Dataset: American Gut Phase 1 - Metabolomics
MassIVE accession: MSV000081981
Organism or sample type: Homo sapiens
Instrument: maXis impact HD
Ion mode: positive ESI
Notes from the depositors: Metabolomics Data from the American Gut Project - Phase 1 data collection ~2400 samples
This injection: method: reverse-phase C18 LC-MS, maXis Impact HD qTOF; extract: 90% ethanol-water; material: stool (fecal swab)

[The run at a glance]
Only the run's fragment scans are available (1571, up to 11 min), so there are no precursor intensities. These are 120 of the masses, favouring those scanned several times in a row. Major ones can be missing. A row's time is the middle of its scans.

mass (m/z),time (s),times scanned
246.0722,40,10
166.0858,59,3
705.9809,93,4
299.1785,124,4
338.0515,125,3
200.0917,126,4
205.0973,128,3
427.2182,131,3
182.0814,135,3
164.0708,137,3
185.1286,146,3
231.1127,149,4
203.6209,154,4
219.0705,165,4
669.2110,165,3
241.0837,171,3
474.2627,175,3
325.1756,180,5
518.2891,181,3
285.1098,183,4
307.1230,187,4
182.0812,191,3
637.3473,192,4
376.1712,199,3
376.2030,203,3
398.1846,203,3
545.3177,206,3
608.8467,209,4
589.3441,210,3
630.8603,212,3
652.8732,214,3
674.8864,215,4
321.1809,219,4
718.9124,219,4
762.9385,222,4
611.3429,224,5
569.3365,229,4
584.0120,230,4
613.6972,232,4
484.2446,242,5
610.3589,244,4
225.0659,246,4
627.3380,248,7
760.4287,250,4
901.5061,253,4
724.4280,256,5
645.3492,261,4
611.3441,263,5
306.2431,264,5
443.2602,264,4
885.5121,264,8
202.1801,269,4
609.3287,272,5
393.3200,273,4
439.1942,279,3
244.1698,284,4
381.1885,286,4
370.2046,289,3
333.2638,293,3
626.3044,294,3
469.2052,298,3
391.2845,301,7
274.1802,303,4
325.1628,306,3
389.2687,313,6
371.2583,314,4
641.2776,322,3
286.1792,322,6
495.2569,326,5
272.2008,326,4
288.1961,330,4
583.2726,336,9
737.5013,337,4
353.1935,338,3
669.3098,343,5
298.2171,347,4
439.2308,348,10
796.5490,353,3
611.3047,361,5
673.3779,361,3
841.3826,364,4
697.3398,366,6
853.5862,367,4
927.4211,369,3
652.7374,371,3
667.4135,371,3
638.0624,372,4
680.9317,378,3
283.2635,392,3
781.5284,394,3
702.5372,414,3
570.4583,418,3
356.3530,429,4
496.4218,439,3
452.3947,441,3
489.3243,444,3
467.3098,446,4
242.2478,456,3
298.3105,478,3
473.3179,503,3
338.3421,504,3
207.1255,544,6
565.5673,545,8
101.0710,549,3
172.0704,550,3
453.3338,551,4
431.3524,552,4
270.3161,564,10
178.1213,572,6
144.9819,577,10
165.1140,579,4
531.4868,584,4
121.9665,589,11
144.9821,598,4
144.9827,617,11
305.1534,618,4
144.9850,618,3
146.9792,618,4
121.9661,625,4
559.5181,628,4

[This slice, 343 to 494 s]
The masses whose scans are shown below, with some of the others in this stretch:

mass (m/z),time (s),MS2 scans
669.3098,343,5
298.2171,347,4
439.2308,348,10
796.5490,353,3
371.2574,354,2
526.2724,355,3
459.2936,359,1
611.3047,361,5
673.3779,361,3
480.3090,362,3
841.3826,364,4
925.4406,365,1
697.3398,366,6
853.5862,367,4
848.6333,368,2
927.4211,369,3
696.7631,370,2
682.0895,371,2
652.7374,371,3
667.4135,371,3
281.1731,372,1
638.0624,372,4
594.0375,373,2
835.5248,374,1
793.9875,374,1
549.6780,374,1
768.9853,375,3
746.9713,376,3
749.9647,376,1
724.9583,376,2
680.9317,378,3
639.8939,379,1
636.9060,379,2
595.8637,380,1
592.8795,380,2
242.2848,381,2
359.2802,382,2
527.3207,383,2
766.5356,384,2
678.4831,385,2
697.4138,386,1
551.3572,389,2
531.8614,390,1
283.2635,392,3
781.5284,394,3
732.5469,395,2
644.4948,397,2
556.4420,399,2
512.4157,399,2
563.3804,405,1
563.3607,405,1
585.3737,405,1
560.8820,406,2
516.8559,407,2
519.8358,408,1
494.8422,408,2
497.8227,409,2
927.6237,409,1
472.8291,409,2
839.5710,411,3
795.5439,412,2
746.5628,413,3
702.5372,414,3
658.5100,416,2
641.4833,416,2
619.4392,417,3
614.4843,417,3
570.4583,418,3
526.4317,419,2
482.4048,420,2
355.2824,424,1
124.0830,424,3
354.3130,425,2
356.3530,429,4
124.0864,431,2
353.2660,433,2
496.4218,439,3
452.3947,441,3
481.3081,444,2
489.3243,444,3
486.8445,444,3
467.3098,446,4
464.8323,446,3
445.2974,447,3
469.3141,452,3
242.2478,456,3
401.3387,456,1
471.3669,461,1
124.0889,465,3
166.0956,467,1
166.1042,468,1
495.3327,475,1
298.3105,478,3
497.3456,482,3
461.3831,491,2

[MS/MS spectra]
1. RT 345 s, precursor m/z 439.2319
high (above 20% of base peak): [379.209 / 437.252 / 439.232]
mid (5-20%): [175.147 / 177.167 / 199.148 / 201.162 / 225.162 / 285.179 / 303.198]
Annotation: Tentative composition C21H36NaO8+. A better scan would help confirm this.

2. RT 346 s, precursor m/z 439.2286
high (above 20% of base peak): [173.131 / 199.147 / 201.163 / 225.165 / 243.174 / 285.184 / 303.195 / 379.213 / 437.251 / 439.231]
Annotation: Tentative composition C21H36NaO8+. A better scan would help confirm this.
Peak formulas, by exact mass:
  173.131 C13H17+
  199.147 C15H19+
  201.163 C15H21+
  285.184 C19H25O2+
  303.195 C19H27O3+
  379.213 C21H31O6+
  439.231 precursor

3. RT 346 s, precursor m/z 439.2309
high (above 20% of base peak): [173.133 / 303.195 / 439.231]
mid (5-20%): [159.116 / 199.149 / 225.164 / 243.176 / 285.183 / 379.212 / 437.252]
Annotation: Tentative composition C21H36NaO8+. A better scan would help confirm this.
Peak formulas, by exact mass:
  159.116 C12H15+
  173.133 C13H17+
  199.149 C15H19+
  225.164 C17H21+
  303.195 C19H27O3+
  379.212 C21H31O6+
  439.231 precursor

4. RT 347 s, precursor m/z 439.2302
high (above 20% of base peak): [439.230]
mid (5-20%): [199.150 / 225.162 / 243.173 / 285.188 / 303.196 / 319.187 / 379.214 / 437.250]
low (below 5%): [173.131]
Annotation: Tentative composition C21H36NaO8+. A better scan would help confirm this.

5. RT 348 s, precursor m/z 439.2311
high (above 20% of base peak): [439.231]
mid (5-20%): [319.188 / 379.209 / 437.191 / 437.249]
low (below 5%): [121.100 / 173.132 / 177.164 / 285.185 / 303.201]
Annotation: Tentative composition C21H36NaO8+. A better scan would help confirm this.
Peak formulas, by exact mass:
  121.100 C9H13+
  173.132 C13H17+
  177.164 C13H21+
  285.185 C19H25O2+
  379.209 C19H32NaO6+
  439.231 precursor

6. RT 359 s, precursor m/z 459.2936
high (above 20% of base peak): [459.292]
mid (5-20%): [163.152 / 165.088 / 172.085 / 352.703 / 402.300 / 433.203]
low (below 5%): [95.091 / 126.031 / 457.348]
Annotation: Not annotated.

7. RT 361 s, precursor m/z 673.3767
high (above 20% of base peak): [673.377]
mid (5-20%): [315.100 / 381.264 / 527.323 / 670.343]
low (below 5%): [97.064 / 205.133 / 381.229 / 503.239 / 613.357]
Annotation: Tentative composition C32H58NaO13+.

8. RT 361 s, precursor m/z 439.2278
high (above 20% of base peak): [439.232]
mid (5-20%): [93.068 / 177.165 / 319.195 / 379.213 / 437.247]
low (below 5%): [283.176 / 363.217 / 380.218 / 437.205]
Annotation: Unknown.

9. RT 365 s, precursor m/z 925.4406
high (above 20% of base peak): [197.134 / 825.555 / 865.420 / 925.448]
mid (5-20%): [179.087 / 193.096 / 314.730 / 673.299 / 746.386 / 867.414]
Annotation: Losses from the precursor: C2H4O2 to 865.420.

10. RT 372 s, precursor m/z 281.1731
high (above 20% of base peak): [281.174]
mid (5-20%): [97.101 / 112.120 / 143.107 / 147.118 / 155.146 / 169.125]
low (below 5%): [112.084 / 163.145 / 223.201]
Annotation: Composition C14H26NaO4+; not identified further. This ion alone may not settle the call.

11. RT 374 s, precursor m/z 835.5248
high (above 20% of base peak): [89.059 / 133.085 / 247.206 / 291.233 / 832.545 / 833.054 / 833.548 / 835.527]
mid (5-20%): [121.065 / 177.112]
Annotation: Low-mass fragments fit 121.065 C8H9O+, 89.059 C4H9O2+. Possible markers: 89.059 (polyethylene glycol unit).

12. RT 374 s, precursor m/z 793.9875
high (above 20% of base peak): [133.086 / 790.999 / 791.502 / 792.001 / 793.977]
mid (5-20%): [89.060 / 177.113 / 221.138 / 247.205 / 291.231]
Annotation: Low-mass fragments fit 89.060 C4H9O2+. Possible markers: 89.060 (polyethylene glycol unit).

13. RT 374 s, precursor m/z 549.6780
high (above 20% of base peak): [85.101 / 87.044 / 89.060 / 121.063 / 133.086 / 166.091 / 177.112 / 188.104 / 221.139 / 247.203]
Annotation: Low-mass fragments fit 89.060 C4H9O2+, 87.044 C4H7O2+, 85.101 C6H13+. Possible markers: 89.060 (polyethylene glycol unit).

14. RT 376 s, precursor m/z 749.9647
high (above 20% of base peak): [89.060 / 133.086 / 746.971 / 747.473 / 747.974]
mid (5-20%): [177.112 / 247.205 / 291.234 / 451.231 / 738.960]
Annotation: Low-mass fragments fit 89.060 C4H9O2+. Possible markers: 89.060 (polyethylene glycol unit).

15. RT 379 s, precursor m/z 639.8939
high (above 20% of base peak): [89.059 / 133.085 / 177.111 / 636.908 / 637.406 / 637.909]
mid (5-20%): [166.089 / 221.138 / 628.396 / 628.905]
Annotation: Low-mass fragments fit 89.059 C4H9O2+. Possible markers: 89.059 (polyethylene glycol unit).

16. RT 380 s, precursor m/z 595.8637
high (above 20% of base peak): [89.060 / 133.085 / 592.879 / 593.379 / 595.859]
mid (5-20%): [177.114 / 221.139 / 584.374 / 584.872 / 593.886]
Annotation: Low-mass fragments fit 89.060 C4H9O2+. Possible markers: 89.060 (polyethylene glycol unit).

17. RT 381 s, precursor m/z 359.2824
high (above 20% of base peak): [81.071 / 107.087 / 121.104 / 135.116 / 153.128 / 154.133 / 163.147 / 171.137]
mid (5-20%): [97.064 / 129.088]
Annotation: Low-mass fragments fit 153.128 C10H17O+, 135.116 C10H15+.

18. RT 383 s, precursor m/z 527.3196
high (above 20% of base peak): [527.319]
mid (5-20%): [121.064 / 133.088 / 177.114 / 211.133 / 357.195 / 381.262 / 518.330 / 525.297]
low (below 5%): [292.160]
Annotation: Composition C26H48NaO9+; not identified further. A better scan would help confirm this.

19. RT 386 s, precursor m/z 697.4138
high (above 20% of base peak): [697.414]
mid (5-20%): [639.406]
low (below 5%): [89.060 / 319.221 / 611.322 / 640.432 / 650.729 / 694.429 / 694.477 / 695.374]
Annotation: Tentative composition C35H62NaO12+. This ion alone may not settle the call.

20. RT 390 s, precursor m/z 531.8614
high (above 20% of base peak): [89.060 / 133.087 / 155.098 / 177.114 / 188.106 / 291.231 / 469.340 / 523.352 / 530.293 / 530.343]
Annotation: Low-mass fragments fit 89.060 C4H9O2+. Possible markers: 89.060 (polyethylene glycol unit).

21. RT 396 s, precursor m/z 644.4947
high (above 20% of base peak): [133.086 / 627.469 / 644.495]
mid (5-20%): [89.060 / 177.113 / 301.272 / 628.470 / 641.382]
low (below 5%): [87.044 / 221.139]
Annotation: Likely formula C32H66O11 ([M+NH4]+, ion C32H70NO11+). Class: Organooxygen compounds.
Candidates for C32H66O11 [M+NH4]+, with the chance of each:
  CCCCCCCCCCCCOCCOCCOCCOCCOCCOCCOCCOCCOCCOCCO 0.51
  other 0.49
Peak formulas, by exact mass:
  87.044 C4H7O2+
  89.060 C4H9O2+
  177.113 C8H17O4+
  221.139 C10H21O5+
  301.272 C18H37O3+
  627.469 C32H67O11+
  644.495 precursor

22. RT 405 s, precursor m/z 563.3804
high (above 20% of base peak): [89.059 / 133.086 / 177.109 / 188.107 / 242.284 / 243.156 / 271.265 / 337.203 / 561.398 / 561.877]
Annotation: Low-mass fragments fit 89.059 C4H9O2+. Possible markers: 89.059 (polyethylene glycol unit).

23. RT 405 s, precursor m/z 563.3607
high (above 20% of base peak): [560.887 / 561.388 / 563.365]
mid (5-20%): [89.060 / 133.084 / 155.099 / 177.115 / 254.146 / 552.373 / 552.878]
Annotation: Low-mass fragments fit 89.060 C4H9O2+. Possible markers: 89.060 (polyethylene glycol unit).

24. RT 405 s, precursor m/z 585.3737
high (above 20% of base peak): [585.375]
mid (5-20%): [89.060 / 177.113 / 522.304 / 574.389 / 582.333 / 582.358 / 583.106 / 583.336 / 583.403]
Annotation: Low-mass fragments fit 89.060 C4H9O2+. Possible markers: 89.060 (polyethylene glycol unit).

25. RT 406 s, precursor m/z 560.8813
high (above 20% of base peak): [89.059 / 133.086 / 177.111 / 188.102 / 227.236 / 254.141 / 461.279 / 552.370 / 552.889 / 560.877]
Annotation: Low-mass fragments fit 89.059 C4H9O2+. Possible markers: 89.059 (polyethylene glycol unit).

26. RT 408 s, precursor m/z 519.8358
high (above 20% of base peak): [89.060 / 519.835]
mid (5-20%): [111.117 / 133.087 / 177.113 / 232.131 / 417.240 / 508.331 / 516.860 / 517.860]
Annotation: Low-mass fragments fit 111.117 C8H15+, 89.060 C4H9O2+. Possible markers: 89.060 (polyethylene glycol unit).

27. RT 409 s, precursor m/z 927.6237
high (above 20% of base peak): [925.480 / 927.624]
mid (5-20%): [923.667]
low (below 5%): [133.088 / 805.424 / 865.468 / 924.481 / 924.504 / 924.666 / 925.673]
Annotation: Not annotated.

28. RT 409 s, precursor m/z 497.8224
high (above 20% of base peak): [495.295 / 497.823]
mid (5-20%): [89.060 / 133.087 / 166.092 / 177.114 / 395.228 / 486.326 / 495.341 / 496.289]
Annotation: Low-mass fragments fit 89.060 C4H9O2+. Possible markers: 89.060 (polyethylene glycol unit).

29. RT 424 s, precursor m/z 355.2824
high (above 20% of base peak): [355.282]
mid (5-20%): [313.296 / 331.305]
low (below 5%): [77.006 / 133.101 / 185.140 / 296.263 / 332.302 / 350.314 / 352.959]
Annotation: Tentative composition C21H39O4+. A better scan would help confirm this.

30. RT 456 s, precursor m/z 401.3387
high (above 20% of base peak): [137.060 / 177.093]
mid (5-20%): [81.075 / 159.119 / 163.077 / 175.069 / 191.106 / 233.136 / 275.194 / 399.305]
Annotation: Likely formula C27H44O2 ([M+H]+, ion C27H45O2+). A better scan would help confirm this.
Candidates for C27H44O2 [M+H]+, with the chance of each:
  2,8-dimethyl-2-(4,8,12-trimethyltridecyl)chromen-6-ol, Cc1cc(O)cc2c1OC(C)(CCCC(C)CCCC(C)CCCC(C)C)C=C2 0.11
  CC(=CCCC1(C)CCc2cc(O)cc(C)c2O1)CCCC(C)CCCC(C)C 0.06
  CC(=CCCC(C)CCCC1(C)CCc2cc(O)cc(C)c2O1)CCCC(C)C 0.05
  CC(C)=CCCC(C)CCCC(C)CCCC1(C)CCc2cc(O)cc(C)c2O1 0.04
  other 0.74
Peak formulas, by exact mass:
  137.060 C8H9O2+
  191.106 C12H15O2+

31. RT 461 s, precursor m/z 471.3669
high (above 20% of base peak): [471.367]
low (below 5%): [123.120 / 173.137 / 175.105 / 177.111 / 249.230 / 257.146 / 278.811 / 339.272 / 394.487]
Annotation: Tentative composition C27H51O6+. A better scan would help confirm this.

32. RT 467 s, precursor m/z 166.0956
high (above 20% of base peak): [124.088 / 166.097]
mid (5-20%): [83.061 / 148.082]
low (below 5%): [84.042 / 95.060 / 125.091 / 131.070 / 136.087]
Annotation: Likely formula C8H11N3O ([M+H]+, ion C8H12N3O+).

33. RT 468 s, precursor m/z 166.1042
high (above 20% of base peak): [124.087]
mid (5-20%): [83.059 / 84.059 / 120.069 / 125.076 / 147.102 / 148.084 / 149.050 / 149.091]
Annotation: Low-mass fragments fit 83.059 C4H7N2+.

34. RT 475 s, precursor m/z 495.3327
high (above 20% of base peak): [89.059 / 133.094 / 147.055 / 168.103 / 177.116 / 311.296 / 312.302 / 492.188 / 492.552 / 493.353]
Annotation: Low-mass fragments fit 89.059 C4H9O2+. Possible markers: 89.059 (polyethylene glycol unit).

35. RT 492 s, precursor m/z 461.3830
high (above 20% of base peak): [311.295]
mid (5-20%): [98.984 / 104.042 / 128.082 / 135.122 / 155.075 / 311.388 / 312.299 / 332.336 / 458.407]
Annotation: Tentative composition C26H53O6+.
Candidates for C26H52O6 [M+H]+, with the chance of each:
  2-[2-[2-(2-hydroxyethoxy)ethoxy]ethoxy]ethyl octadecanoate, CCCCCCCCCCCCCCCCCC(=O)OCCOCCOCCOCCO 0.34
  other 0.66
Peak formulas, by exact mass:
  311.295 C20H39O2+

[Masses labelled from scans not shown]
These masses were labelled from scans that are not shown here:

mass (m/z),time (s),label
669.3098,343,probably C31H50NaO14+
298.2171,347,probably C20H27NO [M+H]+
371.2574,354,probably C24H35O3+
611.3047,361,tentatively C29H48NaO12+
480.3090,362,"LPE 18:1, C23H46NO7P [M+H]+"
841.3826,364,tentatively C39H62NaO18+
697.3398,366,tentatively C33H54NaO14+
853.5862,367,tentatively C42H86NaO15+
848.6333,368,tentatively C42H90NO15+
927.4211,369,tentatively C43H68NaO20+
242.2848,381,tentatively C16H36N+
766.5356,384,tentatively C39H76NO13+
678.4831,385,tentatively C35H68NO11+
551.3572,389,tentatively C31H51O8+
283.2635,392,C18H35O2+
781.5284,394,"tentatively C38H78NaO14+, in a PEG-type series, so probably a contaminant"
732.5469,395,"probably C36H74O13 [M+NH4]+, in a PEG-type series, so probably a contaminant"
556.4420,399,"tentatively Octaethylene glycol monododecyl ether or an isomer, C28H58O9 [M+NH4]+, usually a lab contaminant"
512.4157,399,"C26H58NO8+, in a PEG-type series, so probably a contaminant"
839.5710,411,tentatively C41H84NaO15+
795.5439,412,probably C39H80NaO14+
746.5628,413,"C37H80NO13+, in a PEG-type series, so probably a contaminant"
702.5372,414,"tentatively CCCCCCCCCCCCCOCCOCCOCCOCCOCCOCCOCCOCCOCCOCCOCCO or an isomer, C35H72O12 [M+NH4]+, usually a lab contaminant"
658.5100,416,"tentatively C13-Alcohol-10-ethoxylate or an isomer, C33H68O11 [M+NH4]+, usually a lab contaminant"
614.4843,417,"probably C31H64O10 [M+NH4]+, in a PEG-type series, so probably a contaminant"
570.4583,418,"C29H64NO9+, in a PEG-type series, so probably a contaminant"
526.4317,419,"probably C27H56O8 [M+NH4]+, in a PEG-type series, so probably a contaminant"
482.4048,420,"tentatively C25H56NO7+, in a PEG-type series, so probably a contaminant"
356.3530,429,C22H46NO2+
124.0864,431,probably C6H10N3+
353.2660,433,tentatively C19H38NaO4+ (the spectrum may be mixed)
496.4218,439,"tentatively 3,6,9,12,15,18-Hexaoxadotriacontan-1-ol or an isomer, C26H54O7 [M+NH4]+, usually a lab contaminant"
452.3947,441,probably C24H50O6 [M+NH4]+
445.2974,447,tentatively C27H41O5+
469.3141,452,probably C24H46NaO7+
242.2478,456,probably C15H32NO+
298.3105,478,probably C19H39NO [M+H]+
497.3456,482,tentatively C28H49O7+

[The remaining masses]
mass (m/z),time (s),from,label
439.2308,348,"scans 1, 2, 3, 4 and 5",tentatively C21H36NaO8+
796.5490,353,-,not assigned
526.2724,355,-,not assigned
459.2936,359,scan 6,not assigned
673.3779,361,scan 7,tentatively C32H58NaO13+
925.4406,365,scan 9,not assigned
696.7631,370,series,"likely a PEG-type polymer or detergent, in a series 44.026 Da apart in neutral mass"
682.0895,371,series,"likely a PEG-type polymer or detergent, in a series 44.026 Da apart in neutral mass"
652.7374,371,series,"likely a PEG-type polymer or detergent, in a series 44.026 Da apart in neutral mass"
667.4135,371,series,"likely a PEG-type polymer or detergent, in a series 44.026 Da apart in neutral mass"
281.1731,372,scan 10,probably C14H26NaO4+
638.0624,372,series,"likely a PEG-type polymer or detergent, in a series 44.026 Da apart in neutral mass"
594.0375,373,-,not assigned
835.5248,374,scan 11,not assigned
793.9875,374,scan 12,not assigned
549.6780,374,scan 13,not assigned
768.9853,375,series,"likely a PEG-type polymer or detergent, in a series 44.026 Da apart in neutral mass"
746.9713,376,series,"likely a PEG-type polymer or detergent, in a series 44.026 Da apart in neutral mass"
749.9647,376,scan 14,not assigned
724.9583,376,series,"likely a PEG-type polymer or detergent, in a series 44.026 Da apart in neutral mass"
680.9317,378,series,"likely a PEG-type polymer or detergent, in a series 44.026 Da apart in neutral mass"
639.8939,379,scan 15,not assigned
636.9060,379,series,"likely a PEG-type polymer or detergent, in a series 44.026 Da apart in neutral mass"
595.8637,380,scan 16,not assigned
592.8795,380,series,"likely a PEG-type polymer or detergent, in a series 44.026 Da apart in neutral mass"
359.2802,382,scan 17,not assigned
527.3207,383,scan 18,probably C26H48NaO9+
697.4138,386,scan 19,tentatively C35H62NaO12+
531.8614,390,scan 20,not assigned
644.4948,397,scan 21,"probably C32H66O11 [M+NH4]+, in a PEG-type series, so probably a contaminant"
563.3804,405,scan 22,not assigned
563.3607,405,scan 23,not assigned
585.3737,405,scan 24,not assigned
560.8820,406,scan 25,not assigned
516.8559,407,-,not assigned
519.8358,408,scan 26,not assigned
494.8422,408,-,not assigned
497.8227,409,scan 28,not assigned
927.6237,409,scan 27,not assigned
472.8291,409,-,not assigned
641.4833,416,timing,"probably [M+H]+ of the molecule that gives 658.5100 (tentatively C13-Alcohol-10-ethoxylate or an isomer), usually a lab contaminant"
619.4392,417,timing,"probably [M+Na]+ of the molecule that gives 614.4843 (C31H64O10), in a PEG-type series, so probably a contaminant"
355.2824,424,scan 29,tentatively C21H39O4+
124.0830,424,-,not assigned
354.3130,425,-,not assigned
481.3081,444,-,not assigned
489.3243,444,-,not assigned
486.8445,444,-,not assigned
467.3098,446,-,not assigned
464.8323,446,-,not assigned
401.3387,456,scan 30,probably C27H44O2 [M+H]+
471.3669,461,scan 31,tentatively C27H51O6+
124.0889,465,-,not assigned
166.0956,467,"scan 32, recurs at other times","probably C8H11N3O [M+H]+ (perhaps background, or a peak's tail)"
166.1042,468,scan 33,not assigned
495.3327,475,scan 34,not assigned
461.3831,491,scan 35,tentatively C26H53O6+

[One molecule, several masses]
- At 416 s, 2 masses probably come from one molecule, tentatively C13-Alcohol-10-ethoxylate or an isomer (C33H68O11), usually a lab contaminant: 658.5100 [M+NH4]+ and 641.4833 [M+H]+.
- At 417 s, 2 masses probably come from one molecule, C31H64O10, in a PEG-type series, so probably a contaminant: 614.4843 [M+NH4]+ and 619.4392 [M+Na]+.